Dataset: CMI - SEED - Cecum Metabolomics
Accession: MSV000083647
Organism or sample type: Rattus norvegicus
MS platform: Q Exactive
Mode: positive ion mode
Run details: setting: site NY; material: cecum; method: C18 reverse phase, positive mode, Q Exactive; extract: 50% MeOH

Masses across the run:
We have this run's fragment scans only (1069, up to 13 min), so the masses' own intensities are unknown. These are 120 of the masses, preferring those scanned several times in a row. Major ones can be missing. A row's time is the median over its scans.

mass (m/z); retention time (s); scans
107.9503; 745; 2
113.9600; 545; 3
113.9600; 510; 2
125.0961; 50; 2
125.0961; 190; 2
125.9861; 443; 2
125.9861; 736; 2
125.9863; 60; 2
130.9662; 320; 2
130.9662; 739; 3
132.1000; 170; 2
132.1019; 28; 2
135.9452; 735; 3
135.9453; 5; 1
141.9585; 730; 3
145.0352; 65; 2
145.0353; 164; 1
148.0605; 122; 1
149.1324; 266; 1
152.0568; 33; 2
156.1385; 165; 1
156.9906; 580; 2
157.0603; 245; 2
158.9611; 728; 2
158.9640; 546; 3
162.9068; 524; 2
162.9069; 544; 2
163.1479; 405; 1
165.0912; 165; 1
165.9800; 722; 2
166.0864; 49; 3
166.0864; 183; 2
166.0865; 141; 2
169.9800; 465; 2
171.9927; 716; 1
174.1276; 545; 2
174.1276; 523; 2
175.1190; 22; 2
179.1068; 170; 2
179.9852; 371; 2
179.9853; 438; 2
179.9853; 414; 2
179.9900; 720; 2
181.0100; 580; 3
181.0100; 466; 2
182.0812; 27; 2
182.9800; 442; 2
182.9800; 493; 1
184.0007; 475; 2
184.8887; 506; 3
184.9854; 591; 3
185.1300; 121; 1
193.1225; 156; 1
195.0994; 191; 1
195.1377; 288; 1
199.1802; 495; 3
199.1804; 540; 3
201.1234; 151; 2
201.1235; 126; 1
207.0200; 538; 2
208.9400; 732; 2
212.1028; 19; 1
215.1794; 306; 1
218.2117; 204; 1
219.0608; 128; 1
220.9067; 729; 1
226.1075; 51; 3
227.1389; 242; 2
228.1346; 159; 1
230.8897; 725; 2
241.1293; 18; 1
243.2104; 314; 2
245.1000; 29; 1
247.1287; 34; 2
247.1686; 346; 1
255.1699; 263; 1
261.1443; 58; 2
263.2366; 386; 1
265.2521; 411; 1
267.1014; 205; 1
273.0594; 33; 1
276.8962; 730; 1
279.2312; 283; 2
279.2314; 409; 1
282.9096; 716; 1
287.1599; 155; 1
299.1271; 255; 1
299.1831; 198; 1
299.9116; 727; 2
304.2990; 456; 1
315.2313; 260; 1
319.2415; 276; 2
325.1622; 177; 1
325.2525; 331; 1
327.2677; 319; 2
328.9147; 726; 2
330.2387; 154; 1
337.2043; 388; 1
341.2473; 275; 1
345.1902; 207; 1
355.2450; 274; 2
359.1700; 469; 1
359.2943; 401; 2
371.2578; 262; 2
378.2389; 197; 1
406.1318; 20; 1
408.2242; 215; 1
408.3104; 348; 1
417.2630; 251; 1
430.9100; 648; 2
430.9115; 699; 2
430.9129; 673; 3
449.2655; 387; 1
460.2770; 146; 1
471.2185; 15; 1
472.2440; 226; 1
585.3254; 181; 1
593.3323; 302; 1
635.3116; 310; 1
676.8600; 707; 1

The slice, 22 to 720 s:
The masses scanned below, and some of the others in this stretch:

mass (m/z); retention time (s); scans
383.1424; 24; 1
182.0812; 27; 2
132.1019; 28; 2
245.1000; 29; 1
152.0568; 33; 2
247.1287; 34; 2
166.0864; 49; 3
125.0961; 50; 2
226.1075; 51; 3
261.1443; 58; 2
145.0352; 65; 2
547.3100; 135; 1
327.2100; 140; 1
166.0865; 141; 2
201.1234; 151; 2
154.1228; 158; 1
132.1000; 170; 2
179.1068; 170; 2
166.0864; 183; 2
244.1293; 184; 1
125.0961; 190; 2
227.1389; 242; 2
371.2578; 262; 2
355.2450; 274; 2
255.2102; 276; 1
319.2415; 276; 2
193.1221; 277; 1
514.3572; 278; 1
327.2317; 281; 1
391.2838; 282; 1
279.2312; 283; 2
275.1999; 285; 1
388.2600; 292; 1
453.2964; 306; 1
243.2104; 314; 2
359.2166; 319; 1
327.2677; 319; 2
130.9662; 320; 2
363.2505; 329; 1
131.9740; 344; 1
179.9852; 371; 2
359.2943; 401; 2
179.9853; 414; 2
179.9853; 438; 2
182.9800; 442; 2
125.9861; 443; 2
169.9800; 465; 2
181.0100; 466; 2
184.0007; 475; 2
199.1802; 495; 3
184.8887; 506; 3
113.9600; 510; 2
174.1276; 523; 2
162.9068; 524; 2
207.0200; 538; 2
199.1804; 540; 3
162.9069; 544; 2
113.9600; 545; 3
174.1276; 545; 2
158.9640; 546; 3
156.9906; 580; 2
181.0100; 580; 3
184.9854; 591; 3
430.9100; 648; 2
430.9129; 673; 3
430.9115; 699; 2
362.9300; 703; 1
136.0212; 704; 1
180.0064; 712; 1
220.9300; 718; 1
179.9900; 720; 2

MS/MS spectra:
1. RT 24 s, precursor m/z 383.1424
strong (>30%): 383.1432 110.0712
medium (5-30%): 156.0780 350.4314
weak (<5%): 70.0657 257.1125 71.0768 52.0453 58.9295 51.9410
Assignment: Low-mass fragments fit 110.0712 C5H8N3+, 70.0657 C4H8N+. Possible markers: 110.0712 (histidine immonium).

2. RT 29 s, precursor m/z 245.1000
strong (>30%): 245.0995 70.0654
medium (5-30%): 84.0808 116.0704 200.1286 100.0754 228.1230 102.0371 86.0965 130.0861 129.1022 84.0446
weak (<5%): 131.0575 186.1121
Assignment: Low-mass fragments fit 129.1022 C6H13N2O+, 116.0704 C5H10NO2+, 100.0754 C5H10NO+, 86.0965 C5H12N+, 84.0808 C5H10N+, 84.0446 C4H6NO+, 70.0654 C4H8N+. Possible markers: 86.0965 (leucine or isoleucine immonium), 84.0808 (lysine or pipecolate immonium), 70.0654 (proline immonium).

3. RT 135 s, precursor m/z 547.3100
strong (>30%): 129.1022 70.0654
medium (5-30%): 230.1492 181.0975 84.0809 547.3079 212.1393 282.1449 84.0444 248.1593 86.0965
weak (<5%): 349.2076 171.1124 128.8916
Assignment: Ion formula probably C23H43N6O9+. (p = 0.53).
Fragment ions:
- 70.0654: C4H8N+
- 84.0444: C4H6NO+
- 84.0809: C5H10N+
- 86.0965: C5H12N+
- 129.1022: C6H13N2O+
- 171.1124: C8H15N2O2+
- 181.0975: C9H13N2O2+
- 212.1393: C10H18N3O2+
- 230.1492: C10H20N3O3+
- 282.1449: C13H20N3O4+
- 349.2076: C14H29N4O6+ loss of C9H14N2O3
- 547.3079: C23H43N6O9+ precursor

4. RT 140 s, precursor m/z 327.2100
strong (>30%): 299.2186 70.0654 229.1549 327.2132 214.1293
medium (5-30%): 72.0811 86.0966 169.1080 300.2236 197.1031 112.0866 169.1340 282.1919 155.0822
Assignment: Low-mass fragments fit 169.1340 C9H17N2O+, 112.0866 C5H10N3+, 86.0966 C5H12N+, 72.0811 C4H10N+, 70.0654 C4H8N+. Possible markers: 86.0966 (leucine or isoleucine immonium), 70.0654 (proline immonium).

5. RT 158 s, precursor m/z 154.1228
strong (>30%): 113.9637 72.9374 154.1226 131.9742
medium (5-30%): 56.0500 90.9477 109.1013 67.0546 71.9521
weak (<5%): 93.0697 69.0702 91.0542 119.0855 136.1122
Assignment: Ion formula C9H16NO+; adduct and structure open. Much of the strong signal is not assigned to this ion.

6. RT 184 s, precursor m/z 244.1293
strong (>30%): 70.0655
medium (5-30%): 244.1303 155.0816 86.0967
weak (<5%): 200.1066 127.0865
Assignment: [M+H]+ of C10H17N3O4; a weak lead is Pro-Gly-Ala, CC(NC(=O)CNC(=O)C1CCCN1)C(=O)O or something close to it. (p = 0.51).
Structure candidates for C10H17N3O4 [M+H]+, most likely first:
- Pro-Gly-Ala, CC(NC(=O)CNC(=O)C1CCCN1)C(=O)O 0.28
- something else 0.72
Fragment ions:
- 70.0655: C4H8N+ loss of C6H10N2O4
- 86.0967: C5H12N+ loss of C5H6N2O4
- 155.0816: C7H11N2O2+ loss of C3H7NO2
- 244.1303: C10H18N3O4+ precursor

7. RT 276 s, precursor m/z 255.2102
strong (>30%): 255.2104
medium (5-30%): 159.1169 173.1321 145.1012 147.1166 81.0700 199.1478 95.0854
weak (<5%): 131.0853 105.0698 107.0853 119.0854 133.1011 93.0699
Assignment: Ion formula C19H27+; adduct and structure open. (p = 1.00). Class: Steroids and steroid derivatives.
Structure candidates for C19H30O2 [M+H-2H2O]+, most likely first:
- CC12C=CCC1C1C(O)CC3CC(O)CCC3(C)C1CC2 0.10
- something else 0.90
Fragment ions:
- 81.0700: C6H9+ loss of C13H18
- 93.0699: C7H9+ loss of C12H18
- 95.0854: C7H11+ loss of C12H16
- 105.0698: C8H9+ loss of C11H18
- 107.0853: C8H11+ loss of C11H16
- 119.0854: C9H11+ loss of C10H16
- 131.0853: C10H11+ loss of C9H16
- 133.1011: C10H13+ loss of C9H14
- 145.1012: C11H13+ loss of C8H14
- 147.1166: C11H15+ loss of C8H12
- 159.1169: C12H15+ loss of C7H12
- 173.1321: C13H17+ loss of C6H10
- 199.1478: C15H19+ loss of C4H8
- 255.2104: C19H27+ precursor

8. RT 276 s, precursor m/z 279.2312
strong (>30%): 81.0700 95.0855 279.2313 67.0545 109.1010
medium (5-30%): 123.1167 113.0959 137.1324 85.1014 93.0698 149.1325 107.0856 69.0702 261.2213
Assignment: Ion formula C18H31O2+; adduct and structure open. (p = 1.00). Class: Fatty Acyls.
Fragment ions:
- 67.0545: C5H7+
- 69.0702: C5H9+
- 81.0700: C6H9+ loss of C12H22O2
- 85.1014: C6H13+ loss of C12H18O2
- 93.0698: C7H9+ loss of C11H22O2
- 95.0855: C7H11+ loss of C11H20O2
- 107.0856: C8H11+ loss of C10H20O2
- 109.1010: C8H13+ loss of C10H18O2
- 113.0959: C7H13O+ loss of C11H18O
- 123.1167: C9H15+ loss of C9H16O2
- 137.1324: C10H17+ loss of C8H14O2
- 149.1325: C11H17+ loss of C7H14O2
- 261.2213: C18H29O+ loss of H2O
- 279.2313: C18H31O2+ precursor

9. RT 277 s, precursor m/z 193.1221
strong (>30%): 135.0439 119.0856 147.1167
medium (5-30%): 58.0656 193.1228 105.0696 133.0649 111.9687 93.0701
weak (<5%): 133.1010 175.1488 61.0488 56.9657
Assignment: Ion formula C12H17O2+; adduct and structure open. (p = 1.00).
Fragment ions:
- 93.0701: C7H9+ loss of C5H8O2
- 105.0696: C8H9+ loss of C4H8O2
- 119.0856: C9H11+ loss of C3H6O2
- 133.0649: C9H9O+ loss of C3H8O
- 133.1010: C10H13+ loss of C2H4O2
- 135.0439: C8H7O2+ loss of C4H10
- 147.1167: C11H15+ loss of CH2O2
- 193.1228: C12H17O2+ precursor

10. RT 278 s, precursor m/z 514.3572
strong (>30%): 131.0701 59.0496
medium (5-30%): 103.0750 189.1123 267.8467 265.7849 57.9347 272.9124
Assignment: C24H52NO10+; most likely C24H48O10 as [M+NH4]+. No structure assigned. (p = 0.97).
Structure candidates for C24H48O10 [M+NH4]+, most likely first:
- CC(O)COC(C)COC(C)COC(C)COC(C)COC(C)COC(C)COC(C)C(=O)O (in silico) 0.16
- CC(O)COC(C)COC(C)COC(C)C(=O)OC(C)COC(C)COC(C)COC(C)CO 0.08
- CC(O)COC(C)COC(C)COC(C)COC(C)COC(C)COC(C)COCCC(=O)O 0.04
- something else 0.72
Fragment ions:
- 59.0496: C3H7O+
- 103.0750: C5H11O2+
- 131.0701: C6H11O3+
- 189.1123: C9H17O4+

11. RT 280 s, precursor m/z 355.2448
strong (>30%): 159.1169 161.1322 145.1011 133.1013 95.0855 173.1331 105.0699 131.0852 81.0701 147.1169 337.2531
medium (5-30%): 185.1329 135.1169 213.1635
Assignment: Ion C18H36NaO5+; neutral C18H36O5, RDBE 1; structure open.
Fragment ions:
- 81.0701: C6H9+
- 95.0855: C7H11+
- 105.0699: C8H9+
- 131.0852: C10H11+
- 133.1013: C10H13+
- 135.1169: C10H15+
- 145.1011: C11H13+
- 147.1169: C11H15+
- 159.1169: C12H15+
- 161.1322: C12H17+
- 173.1331: C13H17+
- 185.1329: C14H17+
- 213.1635: C16H21+

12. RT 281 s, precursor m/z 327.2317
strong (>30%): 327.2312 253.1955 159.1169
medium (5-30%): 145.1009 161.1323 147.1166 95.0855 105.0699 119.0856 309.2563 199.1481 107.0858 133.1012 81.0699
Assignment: Ion formula C22H31O2+; adduct and structure open. (p = 1.00).
Fragment ions:
- 81.0699: C6H9+
- 95.0855: C7H11+
- 105.0699: C8H9+
- 107.0858: C8H11+
- 119.0856: C9H11+
- 133.1012: C10H13+ loss of C12H18O2
- 145.1009: C11H13+ loss of C11H18O2
- 147.1166: C11H15+ loss of C11H16O2
- 159.1169: C12H15+ loss of C10H16O2
- 161.1323: C12H17+ loss of C10H14O2
- 199.1481: C15H19+ loss of C7H12O2
- 253.1955: C19H25+ loss of C3H6O2
- 327.2312: C22H31O2+ precursor

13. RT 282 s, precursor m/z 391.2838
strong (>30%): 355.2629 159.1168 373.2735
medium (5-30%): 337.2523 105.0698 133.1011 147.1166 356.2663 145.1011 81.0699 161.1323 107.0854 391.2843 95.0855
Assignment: C24H39O4+; most likely C24H38O4 as [M+H]+. No structure assigned. (p = 0.81). Class: Steroids and steroid derivatives.
Structure candidates for C24H38O4 [M+H]+, most likely first:
- CC(CCC(=O)O)C1CCC2C3CC(=O)C4CC(O)CCC4(C)C3CCC12C 0.09
- 3beta,7beta-Dihydroxychol-5-en-24-oic Acid, CC(CCC(=O)O)C1CCC2C3C(O)C=C4CC(O)CCC4(C)C3CCC12C 0.05
- something else 0.86
Fragment ions:
- 81.0699: C6H9+
- 95.0855: C7H11+
- 105.0698: C8H9+
- 107.0854: C8H11+
- 133.1011: C10H13+
- 145.1011: C11H13+
- 147.1166: C11H15+
- 159.1168: C12H15+
- 161.1323: C12H17+
- 337.2523: C24H33O+ loss of 3 H2O
- 355.2629: C24H35O2+ loss of 2 H2O
- 373.2735: C24H37O3+ loss of H2O
- 391.2843: C24H39O4+ precursor

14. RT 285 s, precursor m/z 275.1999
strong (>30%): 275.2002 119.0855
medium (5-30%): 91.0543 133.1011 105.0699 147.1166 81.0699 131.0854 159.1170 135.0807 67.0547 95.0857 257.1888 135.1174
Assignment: Ion formula C18H27O2+; adduct and structure open. (p = 1.00).
Fragment ions:
- 67.0547: C5H7+
- 81.0699: C6H9+ loss of C12H18O2
- 91.0543: C7H7+ loss of C11H20O2
- 95.0857: C7H11+ loss of C11H16O2
- 105.0699: C8H9+ loss of C10H18O2
- 119.0855: C9H11+ loss of C9H16O2
- 131.0854: C10H11+ loss of C8H16O2
- 133.1011: C10H13+ loss of C8H14O2
- 135.0807: C9H11O+ loss of C9H16O
- 135.1174: C10H15+ loss of C8H12O2
- 147.1166: C11H15+ loss of C7H12O2
- 159.1170: C12H15+ loss of C6H12O2
- 257.1888: C18H25O+ loss of H2O
- 275.2002: C18H27O2+ precursor

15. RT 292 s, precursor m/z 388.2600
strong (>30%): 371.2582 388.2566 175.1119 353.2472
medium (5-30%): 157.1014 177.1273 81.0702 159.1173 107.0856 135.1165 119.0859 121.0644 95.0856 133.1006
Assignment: Ranked ion formulas (unconfirmed): C20H39NO4P+, score 0.13. Low-mass fragments fit 159.1173 C12H15+, 157.1014 C12H13+, 135.1165 C10H15+, 133.1006 C10H13+, 119.0859 C9H11+, 107.0856 C8H11+, 95.0856 C7H11+, 81.0702 C6H9+.

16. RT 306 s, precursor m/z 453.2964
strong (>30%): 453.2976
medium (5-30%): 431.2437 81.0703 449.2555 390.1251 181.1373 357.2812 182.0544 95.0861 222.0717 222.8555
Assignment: Ion formula C27H42NaO4+; adduct and structure open. This ion alone may not settle the call.

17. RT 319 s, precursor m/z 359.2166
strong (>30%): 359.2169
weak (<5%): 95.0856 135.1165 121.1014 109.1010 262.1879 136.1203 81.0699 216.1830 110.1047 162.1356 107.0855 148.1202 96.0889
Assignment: Ranked ion formulas (unconfirmed): C17H31N2O6+, score 0.13. Low-mass fragments fit 135.1165 C10H15+, 121.1014 C9H13+, 109.1010 C8H13+, 107.0855 C8H11+, 95.0856 C7H11+, 81.0699 C6H9+.

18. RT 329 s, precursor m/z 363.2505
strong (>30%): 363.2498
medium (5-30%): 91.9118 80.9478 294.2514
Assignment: Ion formula probably C20H36NaO4+.

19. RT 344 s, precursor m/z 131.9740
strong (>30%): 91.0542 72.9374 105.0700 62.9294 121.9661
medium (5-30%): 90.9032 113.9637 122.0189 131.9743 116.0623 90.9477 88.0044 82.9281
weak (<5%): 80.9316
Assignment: Likely iron adduct ion: FeC2H6NO2+. A better scan would help confirm this. (p = 0.95)

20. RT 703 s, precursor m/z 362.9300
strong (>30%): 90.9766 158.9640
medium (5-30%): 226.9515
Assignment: Likely salt cluster ion. (p = 0.97)

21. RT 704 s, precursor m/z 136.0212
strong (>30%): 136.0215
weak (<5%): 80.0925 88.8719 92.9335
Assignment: Ion formula probably C7H6NS+. A better scan would help confirm this.

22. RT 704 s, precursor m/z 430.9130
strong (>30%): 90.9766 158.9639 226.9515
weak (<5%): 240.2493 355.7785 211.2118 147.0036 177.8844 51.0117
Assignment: Likely salt cluster ion. (p = 0.84)

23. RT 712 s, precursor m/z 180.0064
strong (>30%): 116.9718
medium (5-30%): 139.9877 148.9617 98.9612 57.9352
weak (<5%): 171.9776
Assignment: Likely inorganic or metal-containing ion. (p = 0.80)

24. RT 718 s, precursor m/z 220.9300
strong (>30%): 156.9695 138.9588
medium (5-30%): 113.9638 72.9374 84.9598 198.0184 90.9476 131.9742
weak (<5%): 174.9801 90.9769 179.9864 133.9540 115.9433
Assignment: Likely inorganic or metal-containing ion. (p = 0.80)

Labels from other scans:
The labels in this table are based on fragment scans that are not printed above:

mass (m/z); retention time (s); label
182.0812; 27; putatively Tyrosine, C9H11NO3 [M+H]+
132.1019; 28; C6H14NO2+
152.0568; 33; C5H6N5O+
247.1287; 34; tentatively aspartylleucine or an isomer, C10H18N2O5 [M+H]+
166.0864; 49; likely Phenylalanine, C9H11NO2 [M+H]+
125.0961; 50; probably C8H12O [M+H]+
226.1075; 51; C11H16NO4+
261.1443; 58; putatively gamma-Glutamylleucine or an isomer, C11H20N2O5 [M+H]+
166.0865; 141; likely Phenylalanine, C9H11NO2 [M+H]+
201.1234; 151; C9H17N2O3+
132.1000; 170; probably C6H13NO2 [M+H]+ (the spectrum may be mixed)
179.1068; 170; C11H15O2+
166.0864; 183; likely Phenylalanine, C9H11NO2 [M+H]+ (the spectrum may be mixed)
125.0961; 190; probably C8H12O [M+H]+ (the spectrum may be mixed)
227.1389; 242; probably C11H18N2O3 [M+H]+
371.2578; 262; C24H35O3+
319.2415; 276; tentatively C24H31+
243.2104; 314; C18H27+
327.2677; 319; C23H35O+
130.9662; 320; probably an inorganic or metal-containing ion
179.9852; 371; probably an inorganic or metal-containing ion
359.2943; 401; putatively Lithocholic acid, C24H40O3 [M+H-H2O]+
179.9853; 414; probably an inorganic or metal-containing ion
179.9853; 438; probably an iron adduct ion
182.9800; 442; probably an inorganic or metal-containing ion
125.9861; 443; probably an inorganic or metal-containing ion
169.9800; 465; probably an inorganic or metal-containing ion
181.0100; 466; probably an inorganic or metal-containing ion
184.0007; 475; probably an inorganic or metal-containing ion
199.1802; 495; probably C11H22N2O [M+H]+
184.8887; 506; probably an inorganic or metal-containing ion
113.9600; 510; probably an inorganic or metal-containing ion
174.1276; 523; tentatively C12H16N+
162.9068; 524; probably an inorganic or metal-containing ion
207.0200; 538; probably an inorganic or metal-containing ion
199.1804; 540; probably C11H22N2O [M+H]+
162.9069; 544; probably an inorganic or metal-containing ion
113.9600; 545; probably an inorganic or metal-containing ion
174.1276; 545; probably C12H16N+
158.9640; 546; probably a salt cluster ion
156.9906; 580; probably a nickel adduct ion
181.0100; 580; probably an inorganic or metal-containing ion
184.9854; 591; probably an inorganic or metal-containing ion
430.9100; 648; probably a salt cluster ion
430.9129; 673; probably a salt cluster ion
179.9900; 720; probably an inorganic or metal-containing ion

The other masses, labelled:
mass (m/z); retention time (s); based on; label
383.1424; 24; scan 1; no label
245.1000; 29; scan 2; no label
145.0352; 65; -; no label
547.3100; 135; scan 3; tentatively C23H43N6O9+
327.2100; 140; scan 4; no label
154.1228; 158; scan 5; probably C9H16NO+ (the spectrum may be mixed)
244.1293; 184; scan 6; tentatively Pro-Gly-Ala or an isomer, C10H17N3O4 [M+H]+
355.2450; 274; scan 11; C18H36NaO5+
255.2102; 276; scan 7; C19H27+
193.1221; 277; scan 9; C12H17O2+
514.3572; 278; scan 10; probably C24H48O10 [M+NH4]+
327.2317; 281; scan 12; C22H31O2+
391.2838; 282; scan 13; probably C24H38O4 [M+H]+
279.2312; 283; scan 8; C18H31O2+
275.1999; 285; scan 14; C18H27O2+
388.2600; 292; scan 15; no label
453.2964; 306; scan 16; probably C27H42NaO4+
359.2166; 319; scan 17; no label
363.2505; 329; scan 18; tentatively C20H36NaO4+
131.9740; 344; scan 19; probably an iron adduct ion
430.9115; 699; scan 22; probably a salt cluster ion
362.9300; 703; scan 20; probably a salt cluster ion
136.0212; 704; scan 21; tentatively C7H6NS+
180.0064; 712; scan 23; probably an inorganic or metal-containing ion
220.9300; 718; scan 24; probably an inorganic or metal-containing ion